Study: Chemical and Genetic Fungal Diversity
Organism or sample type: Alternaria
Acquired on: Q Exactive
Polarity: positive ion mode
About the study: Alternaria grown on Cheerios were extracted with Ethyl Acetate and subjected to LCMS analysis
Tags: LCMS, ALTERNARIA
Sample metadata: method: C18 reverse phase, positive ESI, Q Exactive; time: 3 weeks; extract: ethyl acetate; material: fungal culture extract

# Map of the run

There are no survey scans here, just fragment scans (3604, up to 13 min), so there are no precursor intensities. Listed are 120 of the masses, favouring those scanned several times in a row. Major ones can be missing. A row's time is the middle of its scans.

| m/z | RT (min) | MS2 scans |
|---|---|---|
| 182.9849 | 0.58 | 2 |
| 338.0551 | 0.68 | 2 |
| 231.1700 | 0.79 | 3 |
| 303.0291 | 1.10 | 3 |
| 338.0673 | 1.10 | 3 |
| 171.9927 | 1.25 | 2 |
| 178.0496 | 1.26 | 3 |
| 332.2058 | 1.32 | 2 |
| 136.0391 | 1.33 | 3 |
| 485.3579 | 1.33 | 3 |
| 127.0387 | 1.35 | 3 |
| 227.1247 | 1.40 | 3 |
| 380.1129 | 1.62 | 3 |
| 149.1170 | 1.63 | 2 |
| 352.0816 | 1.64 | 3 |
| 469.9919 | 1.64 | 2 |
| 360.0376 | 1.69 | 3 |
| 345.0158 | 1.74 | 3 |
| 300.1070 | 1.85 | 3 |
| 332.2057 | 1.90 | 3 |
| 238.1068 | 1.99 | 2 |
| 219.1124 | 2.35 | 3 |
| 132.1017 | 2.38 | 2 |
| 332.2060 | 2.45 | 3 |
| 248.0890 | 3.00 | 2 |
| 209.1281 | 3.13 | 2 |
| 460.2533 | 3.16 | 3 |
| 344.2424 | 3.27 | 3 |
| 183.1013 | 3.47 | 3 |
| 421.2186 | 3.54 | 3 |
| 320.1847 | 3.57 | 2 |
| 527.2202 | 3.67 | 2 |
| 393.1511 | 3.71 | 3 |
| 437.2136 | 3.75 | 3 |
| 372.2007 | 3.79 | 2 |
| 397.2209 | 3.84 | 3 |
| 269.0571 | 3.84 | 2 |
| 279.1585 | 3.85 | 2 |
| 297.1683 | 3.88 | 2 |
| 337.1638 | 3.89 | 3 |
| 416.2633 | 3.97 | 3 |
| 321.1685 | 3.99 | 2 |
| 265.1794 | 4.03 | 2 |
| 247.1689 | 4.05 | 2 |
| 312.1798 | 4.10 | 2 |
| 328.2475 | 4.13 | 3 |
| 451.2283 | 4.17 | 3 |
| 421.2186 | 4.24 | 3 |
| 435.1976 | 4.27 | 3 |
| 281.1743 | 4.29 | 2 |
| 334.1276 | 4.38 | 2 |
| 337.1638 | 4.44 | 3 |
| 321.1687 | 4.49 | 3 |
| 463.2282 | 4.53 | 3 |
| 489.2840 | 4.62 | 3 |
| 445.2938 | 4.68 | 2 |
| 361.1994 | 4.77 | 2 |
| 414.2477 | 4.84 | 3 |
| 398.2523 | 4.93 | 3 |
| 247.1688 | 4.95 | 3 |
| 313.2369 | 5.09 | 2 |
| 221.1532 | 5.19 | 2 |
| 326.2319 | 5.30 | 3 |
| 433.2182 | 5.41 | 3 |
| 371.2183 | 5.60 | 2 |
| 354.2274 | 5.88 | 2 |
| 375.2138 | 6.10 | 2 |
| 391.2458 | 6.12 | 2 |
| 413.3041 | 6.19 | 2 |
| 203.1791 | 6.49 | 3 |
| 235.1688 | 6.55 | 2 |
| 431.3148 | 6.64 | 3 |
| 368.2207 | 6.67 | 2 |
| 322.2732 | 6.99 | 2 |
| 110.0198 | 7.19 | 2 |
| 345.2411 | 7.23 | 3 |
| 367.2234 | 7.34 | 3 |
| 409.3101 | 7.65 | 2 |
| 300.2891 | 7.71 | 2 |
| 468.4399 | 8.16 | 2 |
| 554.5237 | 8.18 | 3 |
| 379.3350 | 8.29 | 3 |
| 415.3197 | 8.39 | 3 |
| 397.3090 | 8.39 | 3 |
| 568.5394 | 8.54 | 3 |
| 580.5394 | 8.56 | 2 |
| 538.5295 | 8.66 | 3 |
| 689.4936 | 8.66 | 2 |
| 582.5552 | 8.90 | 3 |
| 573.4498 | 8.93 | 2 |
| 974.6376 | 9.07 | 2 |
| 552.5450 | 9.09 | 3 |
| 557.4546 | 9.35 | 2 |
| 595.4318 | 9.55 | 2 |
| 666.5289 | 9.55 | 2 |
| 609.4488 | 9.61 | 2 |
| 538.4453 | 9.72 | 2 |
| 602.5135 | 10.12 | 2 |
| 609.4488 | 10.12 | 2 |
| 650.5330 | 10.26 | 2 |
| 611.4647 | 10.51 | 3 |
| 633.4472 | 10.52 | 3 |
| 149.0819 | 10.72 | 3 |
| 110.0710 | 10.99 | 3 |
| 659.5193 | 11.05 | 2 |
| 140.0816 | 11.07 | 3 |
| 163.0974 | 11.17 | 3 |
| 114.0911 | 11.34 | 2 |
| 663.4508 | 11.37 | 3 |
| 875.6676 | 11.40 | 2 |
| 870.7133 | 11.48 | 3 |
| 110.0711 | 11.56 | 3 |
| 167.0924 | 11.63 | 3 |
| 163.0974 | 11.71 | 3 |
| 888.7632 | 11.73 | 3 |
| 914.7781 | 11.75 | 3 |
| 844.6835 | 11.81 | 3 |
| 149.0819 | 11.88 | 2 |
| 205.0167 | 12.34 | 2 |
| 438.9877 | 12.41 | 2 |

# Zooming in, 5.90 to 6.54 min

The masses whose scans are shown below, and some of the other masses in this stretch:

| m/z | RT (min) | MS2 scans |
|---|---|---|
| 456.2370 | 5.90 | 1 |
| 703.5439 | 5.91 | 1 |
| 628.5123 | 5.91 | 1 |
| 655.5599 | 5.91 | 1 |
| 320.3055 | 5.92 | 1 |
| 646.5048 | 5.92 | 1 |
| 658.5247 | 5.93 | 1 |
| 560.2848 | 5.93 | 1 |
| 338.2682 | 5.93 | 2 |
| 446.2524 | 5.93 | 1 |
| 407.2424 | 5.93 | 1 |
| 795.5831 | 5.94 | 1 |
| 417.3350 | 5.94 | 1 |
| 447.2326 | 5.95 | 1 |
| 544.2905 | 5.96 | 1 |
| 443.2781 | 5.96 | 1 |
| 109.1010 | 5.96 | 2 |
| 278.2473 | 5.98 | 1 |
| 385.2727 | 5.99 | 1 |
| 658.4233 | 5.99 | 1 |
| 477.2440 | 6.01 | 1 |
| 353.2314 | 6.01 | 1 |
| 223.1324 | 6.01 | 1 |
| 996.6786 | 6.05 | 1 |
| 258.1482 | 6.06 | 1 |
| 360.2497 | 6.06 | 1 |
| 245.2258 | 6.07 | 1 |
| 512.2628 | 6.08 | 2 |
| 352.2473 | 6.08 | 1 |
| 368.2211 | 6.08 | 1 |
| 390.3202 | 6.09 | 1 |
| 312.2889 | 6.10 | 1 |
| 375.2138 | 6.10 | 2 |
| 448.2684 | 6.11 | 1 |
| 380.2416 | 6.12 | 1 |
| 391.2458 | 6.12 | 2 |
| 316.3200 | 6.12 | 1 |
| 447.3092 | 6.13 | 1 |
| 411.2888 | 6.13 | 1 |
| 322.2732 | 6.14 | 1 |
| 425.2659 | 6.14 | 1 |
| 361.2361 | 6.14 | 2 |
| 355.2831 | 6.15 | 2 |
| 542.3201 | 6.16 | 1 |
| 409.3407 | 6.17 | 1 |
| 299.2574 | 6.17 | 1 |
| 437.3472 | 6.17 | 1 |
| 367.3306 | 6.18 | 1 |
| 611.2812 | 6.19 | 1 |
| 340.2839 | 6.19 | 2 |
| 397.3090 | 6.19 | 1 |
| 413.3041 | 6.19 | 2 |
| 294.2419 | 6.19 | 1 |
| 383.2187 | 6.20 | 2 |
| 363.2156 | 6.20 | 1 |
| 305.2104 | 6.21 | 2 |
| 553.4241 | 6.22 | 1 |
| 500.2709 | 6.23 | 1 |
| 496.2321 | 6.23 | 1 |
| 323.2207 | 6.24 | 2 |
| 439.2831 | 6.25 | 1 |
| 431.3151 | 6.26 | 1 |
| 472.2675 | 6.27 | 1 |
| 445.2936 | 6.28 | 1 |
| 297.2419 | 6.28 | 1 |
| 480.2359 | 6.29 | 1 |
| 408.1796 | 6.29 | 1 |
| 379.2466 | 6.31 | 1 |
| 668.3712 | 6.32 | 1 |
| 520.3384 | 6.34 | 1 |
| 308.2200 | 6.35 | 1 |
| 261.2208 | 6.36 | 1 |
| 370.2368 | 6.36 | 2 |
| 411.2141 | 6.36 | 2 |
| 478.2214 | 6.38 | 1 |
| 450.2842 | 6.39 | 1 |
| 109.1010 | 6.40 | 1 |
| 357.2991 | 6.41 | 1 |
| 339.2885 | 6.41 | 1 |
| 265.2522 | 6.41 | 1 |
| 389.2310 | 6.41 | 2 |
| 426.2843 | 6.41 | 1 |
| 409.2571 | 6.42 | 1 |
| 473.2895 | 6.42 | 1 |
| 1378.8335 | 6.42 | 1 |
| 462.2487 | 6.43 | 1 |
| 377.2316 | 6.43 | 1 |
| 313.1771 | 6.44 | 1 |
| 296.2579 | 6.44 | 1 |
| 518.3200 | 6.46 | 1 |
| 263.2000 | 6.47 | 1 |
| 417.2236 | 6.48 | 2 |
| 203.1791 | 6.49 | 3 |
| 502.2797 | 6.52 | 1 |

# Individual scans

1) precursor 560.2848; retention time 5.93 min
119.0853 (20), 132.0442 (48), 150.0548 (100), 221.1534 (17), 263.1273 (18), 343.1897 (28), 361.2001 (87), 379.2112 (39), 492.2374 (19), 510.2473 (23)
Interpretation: C30H42NO9+; most likely C30H41NO9 as [M+H]+. No structure assigned.

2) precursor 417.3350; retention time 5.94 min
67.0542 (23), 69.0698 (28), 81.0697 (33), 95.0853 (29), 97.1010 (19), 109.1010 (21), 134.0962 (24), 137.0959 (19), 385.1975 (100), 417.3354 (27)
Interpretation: Ion formula C27H45O3+; adduct and structure open.
Candidates, with the chance of each: 0.18 Calcitriol, C=C1C(=CC=C2CCCC3(C)C2CCC3C(C)CCCC(C)(C)O)CC(O)CC1O as [M+H]+; 0.05 3-[(6Z,9Z,12Z)-octadeca-6,9,12-trienoyl]oxynonanoic acid, CCCCCC=CCC=CCC=CCCCCC(=O)OC(CCCCCC)CC(=O)O as [M+H-H2O]+; 0.04 Secalciferol, C=C1CCC(O)CC1=CC=C1CCCC2(C)C1CCC2C(C)CCC(O)C(C)(C)O as [M+H]+; 0.03 CCC=CCC=CCC=CCCCCCC(=O)OC(CCCC)CCCCCC(=O)O as [M+H-H2O]+; 0.70 none of these

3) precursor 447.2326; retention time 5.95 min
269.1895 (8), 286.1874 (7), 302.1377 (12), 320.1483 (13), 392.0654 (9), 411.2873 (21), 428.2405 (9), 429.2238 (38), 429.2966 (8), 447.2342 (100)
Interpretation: Unassigned.

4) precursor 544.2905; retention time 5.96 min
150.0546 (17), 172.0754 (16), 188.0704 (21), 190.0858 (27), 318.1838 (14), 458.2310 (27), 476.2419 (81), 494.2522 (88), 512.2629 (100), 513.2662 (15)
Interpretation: Ion formula C30H42NO8+; adduct and structure open. A better scan would help confirm this.

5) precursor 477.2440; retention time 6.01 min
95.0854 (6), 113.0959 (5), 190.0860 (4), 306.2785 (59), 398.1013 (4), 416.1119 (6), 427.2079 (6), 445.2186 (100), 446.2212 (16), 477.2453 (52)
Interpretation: C24H38NaO8+; most likely C24H38O8 as [M+Na]+. No structure assigned.

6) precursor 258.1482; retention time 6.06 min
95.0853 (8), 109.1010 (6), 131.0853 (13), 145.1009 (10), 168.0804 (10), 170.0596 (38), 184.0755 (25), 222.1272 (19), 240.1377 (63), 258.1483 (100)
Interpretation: Formula only (level 4): ion C16H20NO2+; adduct uncertain.

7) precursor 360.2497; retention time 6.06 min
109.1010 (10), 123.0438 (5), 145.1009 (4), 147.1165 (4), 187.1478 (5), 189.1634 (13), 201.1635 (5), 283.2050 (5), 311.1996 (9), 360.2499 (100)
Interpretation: Tentatively the lipid NAE 18:3;O (C20H35NO3, [M+Na]+). This ion alone may not settle the call.

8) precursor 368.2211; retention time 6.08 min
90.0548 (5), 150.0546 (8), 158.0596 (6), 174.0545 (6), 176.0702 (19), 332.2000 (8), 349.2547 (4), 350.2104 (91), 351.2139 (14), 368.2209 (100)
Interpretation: Ion formula C23H30NO3+; adduct and structure open.

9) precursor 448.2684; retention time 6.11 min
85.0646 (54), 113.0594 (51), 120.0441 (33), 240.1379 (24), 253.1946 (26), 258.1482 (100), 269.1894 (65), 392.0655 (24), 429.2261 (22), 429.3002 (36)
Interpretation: Ion formula C25H38NO6+; adduct and structure open.

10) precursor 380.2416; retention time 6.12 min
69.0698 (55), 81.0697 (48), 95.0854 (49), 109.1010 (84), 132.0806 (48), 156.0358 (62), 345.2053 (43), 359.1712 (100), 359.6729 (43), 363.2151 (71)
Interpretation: Losses from the precursor: NH3 to 363.2151, H2O + NH3 to 345.2053. Ion formula C21H34NO5+; adduct and structure open.

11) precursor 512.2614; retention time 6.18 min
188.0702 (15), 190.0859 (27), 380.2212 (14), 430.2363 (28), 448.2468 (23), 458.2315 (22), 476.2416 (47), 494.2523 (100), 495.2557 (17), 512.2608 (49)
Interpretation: Ion formula C29H38NO7+; adduct and structure open.

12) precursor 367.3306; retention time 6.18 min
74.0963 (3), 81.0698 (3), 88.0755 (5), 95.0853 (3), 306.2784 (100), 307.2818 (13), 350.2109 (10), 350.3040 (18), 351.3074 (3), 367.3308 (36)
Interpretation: C22H43N2O2+; most likely C22H42N2O2 as [M+H]+. No structure assigned.
Candidates for C22H42N2O2 [M+H]+, with the chance of each: 0.50 N-[2-(2-hydroxyethylamino)ethyl]octadeca-9,12-dienamide, CCCCCC=CCC=CCCCCCCCC(=O)NCCNCCO; 0.50 none of these

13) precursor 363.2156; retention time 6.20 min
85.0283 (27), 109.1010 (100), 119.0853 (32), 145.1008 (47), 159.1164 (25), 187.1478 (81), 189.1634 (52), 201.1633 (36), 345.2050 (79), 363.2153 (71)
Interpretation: C21H31O5+; most likely C21H30O5 as [M+H]+. No structure assigned.

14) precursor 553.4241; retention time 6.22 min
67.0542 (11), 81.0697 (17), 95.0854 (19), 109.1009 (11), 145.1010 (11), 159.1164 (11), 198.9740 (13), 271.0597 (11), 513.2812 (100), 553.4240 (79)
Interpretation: Fragments: 95.0854 C7H11+, 81.0697 C6H9+, 67.0542 C5H7+. Tentative composition C36H57O4+.

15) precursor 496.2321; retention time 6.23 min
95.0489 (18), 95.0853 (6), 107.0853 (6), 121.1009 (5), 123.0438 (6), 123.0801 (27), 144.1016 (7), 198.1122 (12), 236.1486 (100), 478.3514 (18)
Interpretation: Small ions: 144.1016 C7H14NO2+, 123.0801 C8H11O+, 123.0438 C7H7O2+, 107.0853 C8H11+, 95.0489 C6H7O+. Tentative formulas, best first: C28H34NO7+ 0.81.

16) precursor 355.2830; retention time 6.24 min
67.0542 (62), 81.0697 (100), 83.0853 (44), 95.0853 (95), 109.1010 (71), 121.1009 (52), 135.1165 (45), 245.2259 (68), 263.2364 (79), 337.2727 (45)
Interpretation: Losses from the precursor: H2O to 337.2727. C21H39O4+; most likely C21H38O4 as [M+H]+. No structure assigned.

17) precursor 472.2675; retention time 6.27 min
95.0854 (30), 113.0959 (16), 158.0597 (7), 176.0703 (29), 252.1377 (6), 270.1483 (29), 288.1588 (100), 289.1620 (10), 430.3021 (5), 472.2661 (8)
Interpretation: Fragments: 288.1588 C17H22NO3+, 270.1483 C17H20NO2+, 176.0703 C10H10NO2+, 95.0854 C7H11+. Tentative composition C27H38NO6+.

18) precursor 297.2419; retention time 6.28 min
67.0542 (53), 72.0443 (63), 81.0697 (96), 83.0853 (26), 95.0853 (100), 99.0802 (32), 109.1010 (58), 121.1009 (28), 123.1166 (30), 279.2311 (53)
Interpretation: Losses from the precursor: H2O to 279.2311. Peaks explained: 95.0853 C7H11+, 81.0697 C6H9+. Tentatively the lipid FA 18:1;O2 (C18H34O4, [M+H-H2O]+).

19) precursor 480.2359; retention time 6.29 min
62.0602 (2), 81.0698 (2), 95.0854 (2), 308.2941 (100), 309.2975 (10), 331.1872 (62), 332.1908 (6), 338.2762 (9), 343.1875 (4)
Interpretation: Tentative composition C28H34NO6+. A better scan would help confirm this.

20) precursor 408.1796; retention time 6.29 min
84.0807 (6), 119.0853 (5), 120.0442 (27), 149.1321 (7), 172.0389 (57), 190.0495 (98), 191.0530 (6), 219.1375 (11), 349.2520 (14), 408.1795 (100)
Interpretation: Tentative composition C24H26NO5+.

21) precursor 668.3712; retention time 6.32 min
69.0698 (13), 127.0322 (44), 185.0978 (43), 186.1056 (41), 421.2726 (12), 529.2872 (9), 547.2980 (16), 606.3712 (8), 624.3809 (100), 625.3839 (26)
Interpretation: Losses from the precursor: CO2 to 624.3809. Small ions: 69.0698 C5H9+.

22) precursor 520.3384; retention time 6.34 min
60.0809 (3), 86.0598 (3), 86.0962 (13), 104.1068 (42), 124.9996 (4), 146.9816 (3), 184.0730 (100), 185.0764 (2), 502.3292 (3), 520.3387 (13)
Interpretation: C26H51NO7P+; most likely C26H50NO7P as [M+H]+. No structure assigned.

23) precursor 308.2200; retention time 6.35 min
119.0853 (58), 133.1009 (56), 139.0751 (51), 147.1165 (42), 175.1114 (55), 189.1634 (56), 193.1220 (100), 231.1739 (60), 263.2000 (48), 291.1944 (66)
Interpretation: Losses from the precursor: NH3 to 291.1944. Tentative composition C18H30NO3+. A better scan would help confirm this.

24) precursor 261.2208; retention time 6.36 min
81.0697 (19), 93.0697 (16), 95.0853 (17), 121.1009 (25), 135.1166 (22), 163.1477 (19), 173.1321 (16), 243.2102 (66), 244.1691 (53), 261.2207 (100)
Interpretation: Losses from the precursor: H2O to 243.2102. Tentatively the lipid FA 18:3 (C18H30O2, [M+H-H2O]+).

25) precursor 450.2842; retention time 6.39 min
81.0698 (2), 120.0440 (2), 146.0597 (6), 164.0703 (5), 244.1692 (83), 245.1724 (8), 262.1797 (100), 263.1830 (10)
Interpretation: Tentative composition C25H40NO6+. A better scan would help confirm this.

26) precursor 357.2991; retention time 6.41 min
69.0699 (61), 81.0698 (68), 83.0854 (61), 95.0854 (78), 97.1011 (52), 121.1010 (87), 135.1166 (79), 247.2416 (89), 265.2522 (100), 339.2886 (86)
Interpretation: C21H40O4, seen as [M+H]+: MG 18:1.

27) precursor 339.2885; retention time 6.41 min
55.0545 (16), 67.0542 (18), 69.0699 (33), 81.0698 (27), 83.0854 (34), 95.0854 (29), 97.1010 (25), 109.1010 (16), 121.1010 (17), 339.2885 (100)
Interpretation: Ion formula C21H39O3+; adduct and structure open. Likely class: Glycerolipids.

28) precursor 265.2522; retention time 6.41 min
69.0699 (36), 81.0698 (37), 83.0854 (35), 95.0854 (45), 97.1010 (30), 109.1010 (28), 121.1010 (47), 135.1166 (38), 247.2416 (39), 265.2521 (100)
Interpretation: Ion formula C18H33O+; adduct and structure open.

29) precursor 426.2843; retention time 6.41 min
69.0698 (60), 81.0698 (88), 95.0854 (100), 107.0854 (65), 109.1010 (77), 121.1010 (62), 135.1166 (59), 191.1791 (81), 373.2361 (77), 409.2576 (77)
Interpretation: Peaks explained: 409.2576 C23H37O6+, 191.1791 C14H23+, 95.0854 C7H11+, 81.0698 C6H9+. Ion formula C23H40NO6+; adduct and structure open.

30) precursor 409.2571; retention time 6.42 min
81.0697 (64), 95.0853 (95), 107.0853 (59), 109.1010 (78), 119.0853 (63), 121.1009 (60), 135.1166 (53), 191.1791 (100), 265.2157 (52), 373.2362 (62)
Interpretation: Losses from the precursor: 2 H2O to 373.2362. Tentative composition C23H37O6+.

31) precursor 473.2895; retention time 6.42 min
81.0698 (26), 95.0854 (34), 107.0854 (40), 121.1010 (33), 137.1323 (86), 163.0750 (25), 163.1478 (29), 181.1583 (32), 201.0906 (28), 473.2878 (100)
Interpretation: Fragment formulas: 181.1583 C12H21O+, 137.1323 C10H17+, 107.0854 C8H11+, 95.0854 C7H11+. Tentative composition C28H41O6+.

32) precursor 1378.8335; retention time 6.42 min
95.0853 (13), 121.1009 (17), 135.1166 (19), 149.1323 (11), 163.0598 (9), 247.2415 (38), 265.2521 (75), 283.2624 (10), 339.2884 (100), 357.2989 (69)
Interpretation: Small ions: 163.0598 C6H11O5+, 149.1323 C11H17+, 135.1166 C10H15+, 95.0853 C7H11+.

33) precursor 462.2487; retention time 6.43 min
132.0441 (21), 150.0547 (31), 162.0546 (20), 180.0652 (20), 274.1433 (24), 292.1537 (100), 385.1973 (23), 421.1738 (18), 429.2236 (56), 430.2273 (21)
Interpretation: No annotation.

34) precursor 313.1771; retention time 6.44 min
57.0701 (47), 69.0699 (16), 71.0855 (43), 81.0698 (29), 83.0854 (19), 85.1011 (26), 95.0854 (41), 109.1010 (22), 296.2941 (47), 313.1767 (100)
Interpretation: Tentative composition C18H26NaO3+. A better scan would help confirm this.

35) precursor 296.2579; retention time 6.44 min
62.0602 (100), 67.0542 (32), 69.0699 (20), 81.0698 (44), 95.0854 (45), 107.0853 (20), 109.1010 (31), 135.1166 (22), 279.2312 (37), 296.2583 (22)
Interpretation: Fragments are those of a N-acylethanolamine. Mass fits NAE 16:2, C18H33NO2, as [M+H]+.

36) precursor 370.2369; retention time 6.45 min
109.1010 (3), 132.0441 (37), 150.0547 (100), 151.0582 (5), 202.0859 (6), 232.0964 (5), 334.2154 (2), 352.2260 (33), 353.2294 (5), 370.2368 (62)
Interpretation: Assigned product ions: 150.0547 C8H8NO2+, 132.0441 C8H6NO+. Ion formula C23H32NO3+; adduct and structure open.

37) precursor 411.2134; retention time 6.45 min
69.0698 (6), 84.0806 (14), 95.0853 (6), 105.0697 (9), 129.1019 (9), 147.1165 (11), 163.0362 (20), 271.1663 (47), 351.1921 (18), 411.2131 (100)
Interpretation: Losses from the precursor: C2H4O2 to 351.1921. Small ions: 129.1019 C6H13N2O+, 105.0697 C8H9+, 95.0853 C7H11+, 84.0806 C5H10N+, 69.0698 C5H9+.

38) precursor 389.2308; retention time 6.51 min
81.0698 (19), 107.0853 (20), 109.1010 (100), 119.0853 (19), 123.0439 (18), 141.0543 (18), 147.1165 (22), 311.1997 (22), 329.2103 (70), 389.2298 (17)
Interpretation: Ion formula C23H33O5+; adduct and structure open.

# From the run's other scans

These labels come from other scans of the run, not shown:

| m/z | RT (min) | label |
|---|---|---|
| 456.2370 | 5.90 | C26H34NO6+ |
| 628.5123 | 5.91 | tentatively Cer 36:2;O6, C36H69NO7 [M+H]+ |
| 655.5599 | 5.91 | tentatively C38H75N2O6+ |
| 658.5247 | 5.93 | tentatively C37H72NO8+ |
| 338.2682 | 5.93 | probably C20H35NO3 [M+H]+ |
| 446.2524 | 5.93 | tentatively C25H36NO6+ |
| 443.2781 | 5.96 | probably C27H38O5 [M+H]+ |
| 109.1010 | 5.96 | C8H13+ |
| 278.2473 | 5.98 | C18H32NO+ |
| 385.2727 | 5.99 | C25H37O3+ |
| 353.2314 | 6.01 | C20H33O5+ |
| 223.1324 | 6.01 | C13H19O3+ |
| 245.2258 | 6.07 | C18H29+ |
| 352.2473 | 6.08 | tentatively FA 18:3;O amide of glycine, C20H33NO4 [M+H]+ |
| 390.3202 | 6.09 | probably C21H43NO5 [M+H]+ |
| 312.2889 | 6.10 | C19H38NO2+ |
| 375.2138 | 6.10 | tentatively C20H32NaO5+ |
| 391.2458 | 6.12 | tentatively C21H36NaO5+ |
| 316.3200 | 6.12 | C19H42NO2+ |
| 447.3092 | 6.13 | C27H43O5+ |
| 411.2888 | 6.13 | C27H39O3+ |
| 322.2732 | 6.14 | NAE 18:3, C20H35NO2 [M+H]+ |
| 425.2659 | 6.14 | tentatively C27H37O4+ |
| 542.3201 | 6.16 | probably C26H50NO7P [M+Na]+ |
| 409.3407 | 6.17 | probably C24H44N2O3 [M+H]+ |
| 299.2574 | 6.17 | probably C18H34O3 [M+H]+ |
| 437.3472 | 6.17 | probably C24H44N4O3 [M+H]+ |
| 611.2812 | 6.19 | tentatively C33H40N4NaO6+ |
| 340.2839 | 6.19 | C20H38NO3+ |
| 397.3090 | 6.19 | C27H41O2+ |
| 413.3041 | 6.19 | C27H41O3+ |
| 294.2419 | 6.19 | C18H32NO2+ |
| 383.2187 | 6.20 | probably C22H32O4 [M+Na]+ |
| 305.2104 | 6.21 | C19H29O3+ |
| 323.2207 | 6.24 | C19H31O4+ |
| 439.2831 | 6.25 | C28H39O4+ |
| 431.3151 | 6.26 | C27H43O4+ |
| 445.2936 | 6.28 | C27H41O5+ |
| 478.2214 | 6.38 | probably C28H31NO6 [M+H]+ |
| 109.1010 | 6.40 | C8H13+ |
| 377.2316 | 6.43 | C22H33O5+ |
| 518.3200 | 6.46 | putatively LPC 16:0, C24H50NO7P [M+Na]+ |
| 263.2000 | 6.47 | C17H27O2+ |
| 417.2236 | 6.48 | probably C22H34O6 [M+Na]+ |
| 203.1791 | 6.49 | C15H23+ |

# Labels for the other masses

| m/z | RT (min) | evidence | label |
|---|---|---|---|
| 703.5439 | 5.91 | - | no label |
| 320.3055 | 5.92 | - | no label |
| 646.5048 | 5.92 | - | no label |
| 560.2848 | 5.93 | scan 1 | probably C30H41NO9 [M+H]+ |
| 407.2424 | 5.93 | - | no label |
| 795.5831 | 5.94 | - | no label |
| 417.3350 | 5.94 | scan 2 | C27H45O3+ |
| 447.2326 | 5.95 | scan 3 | no label |
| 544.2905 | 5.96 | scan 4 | probably C30H42NO8+ |
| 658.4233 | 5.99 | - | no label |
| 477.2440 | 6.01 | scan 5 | probably C24H38O8 [M+Na]+ |
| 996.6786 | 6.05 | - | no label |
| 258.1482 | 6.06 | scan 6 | C16H20NO2+ |
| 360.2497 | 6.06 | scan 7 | tentatively NAE 18:3;O, C20H35NO3 [M+Na]+ |
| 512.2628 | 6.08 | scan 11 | C29H38NO7+ |
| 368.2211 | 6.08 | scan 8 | C23H30NO3+ |
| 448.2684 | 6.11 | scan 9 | C25H38NO6+ |
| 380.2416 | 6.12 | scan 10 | C21H34NO5+ |
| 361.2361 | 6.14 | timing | probably [M+H]+ of the molecule that gives 383.2187 (C22H32O4) |
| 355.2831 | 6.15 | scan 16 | probably C21H38O4 [M+H]+ |
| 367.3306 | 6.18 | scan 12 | probably C22H42N2O2 [M+H]+ |
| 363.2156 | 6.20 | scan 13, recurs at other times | probably C21H30O5 [M+H]+ (perhaps background, or a peak's tail) |
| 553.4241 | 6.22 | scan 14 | tentatively C36H57O4+ |
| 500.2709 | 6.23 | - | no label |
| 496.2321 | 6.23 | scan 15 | no label |
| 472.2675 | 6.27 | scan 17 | tentatively C27H38NO6+ |
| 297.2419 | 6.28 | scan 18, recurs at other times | tentatively FA 18:1;O2, C18H34O4 [M+H-H2O]+ (perhaps background, or a peak's tail) |
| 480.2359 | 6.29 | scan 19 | tentatively C28H34NO6+ |
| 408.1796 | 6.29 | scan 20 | tentatively C24H26NO5+ |
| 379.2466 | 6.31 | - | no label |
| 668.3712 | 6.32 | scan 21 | no label |
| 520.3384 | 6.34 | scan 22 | probably C26H50NO7P [M+H]+ |
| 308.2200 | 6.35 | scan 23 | tentatively C18H30NO3+ |
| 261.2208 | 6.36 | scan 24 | tentatively FA 18:3, C18H30O2 [M+H-H2O]+ |
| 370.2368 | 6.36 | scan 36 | C23H32NO3+ |
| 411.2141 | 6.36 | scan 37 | no label |
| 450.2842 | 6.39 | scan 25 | tentatively C25H40NO6+ |
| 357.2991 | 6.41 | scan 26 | putatively MG 18:1, C21H40O4 [M+H]+ |
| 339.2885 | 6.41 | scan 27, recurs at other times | C21H39O3+ (perhaps background, or a peak's tail) |
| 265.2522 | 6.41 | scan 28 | C18H33O+ |
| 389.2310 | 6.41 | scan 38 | C23H33O5+ |
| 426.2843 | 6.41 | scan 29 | C23H40NO6+ |
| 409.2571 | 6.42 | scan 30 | tentatively C23H37O6+ |
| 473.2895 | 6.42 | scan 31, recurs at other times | tentatively C28H41O6+ (perhaps background, or a peak's tail) |
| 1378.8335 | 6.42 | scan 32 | no label |
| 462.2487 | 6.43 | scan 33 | no label |
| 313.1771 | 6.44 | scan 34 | tentatively C18H26NaO3+ |
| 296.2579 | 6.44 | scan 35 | NAE 16:2, C18H33NO2 [M+H]+ |
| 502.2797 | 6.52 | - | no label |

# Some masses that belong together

- At 6.20 min, 2 masses probably come from one molecule, C22H32O4: 383.2187 [M+Na]+ and 361.2361 [M+H]+.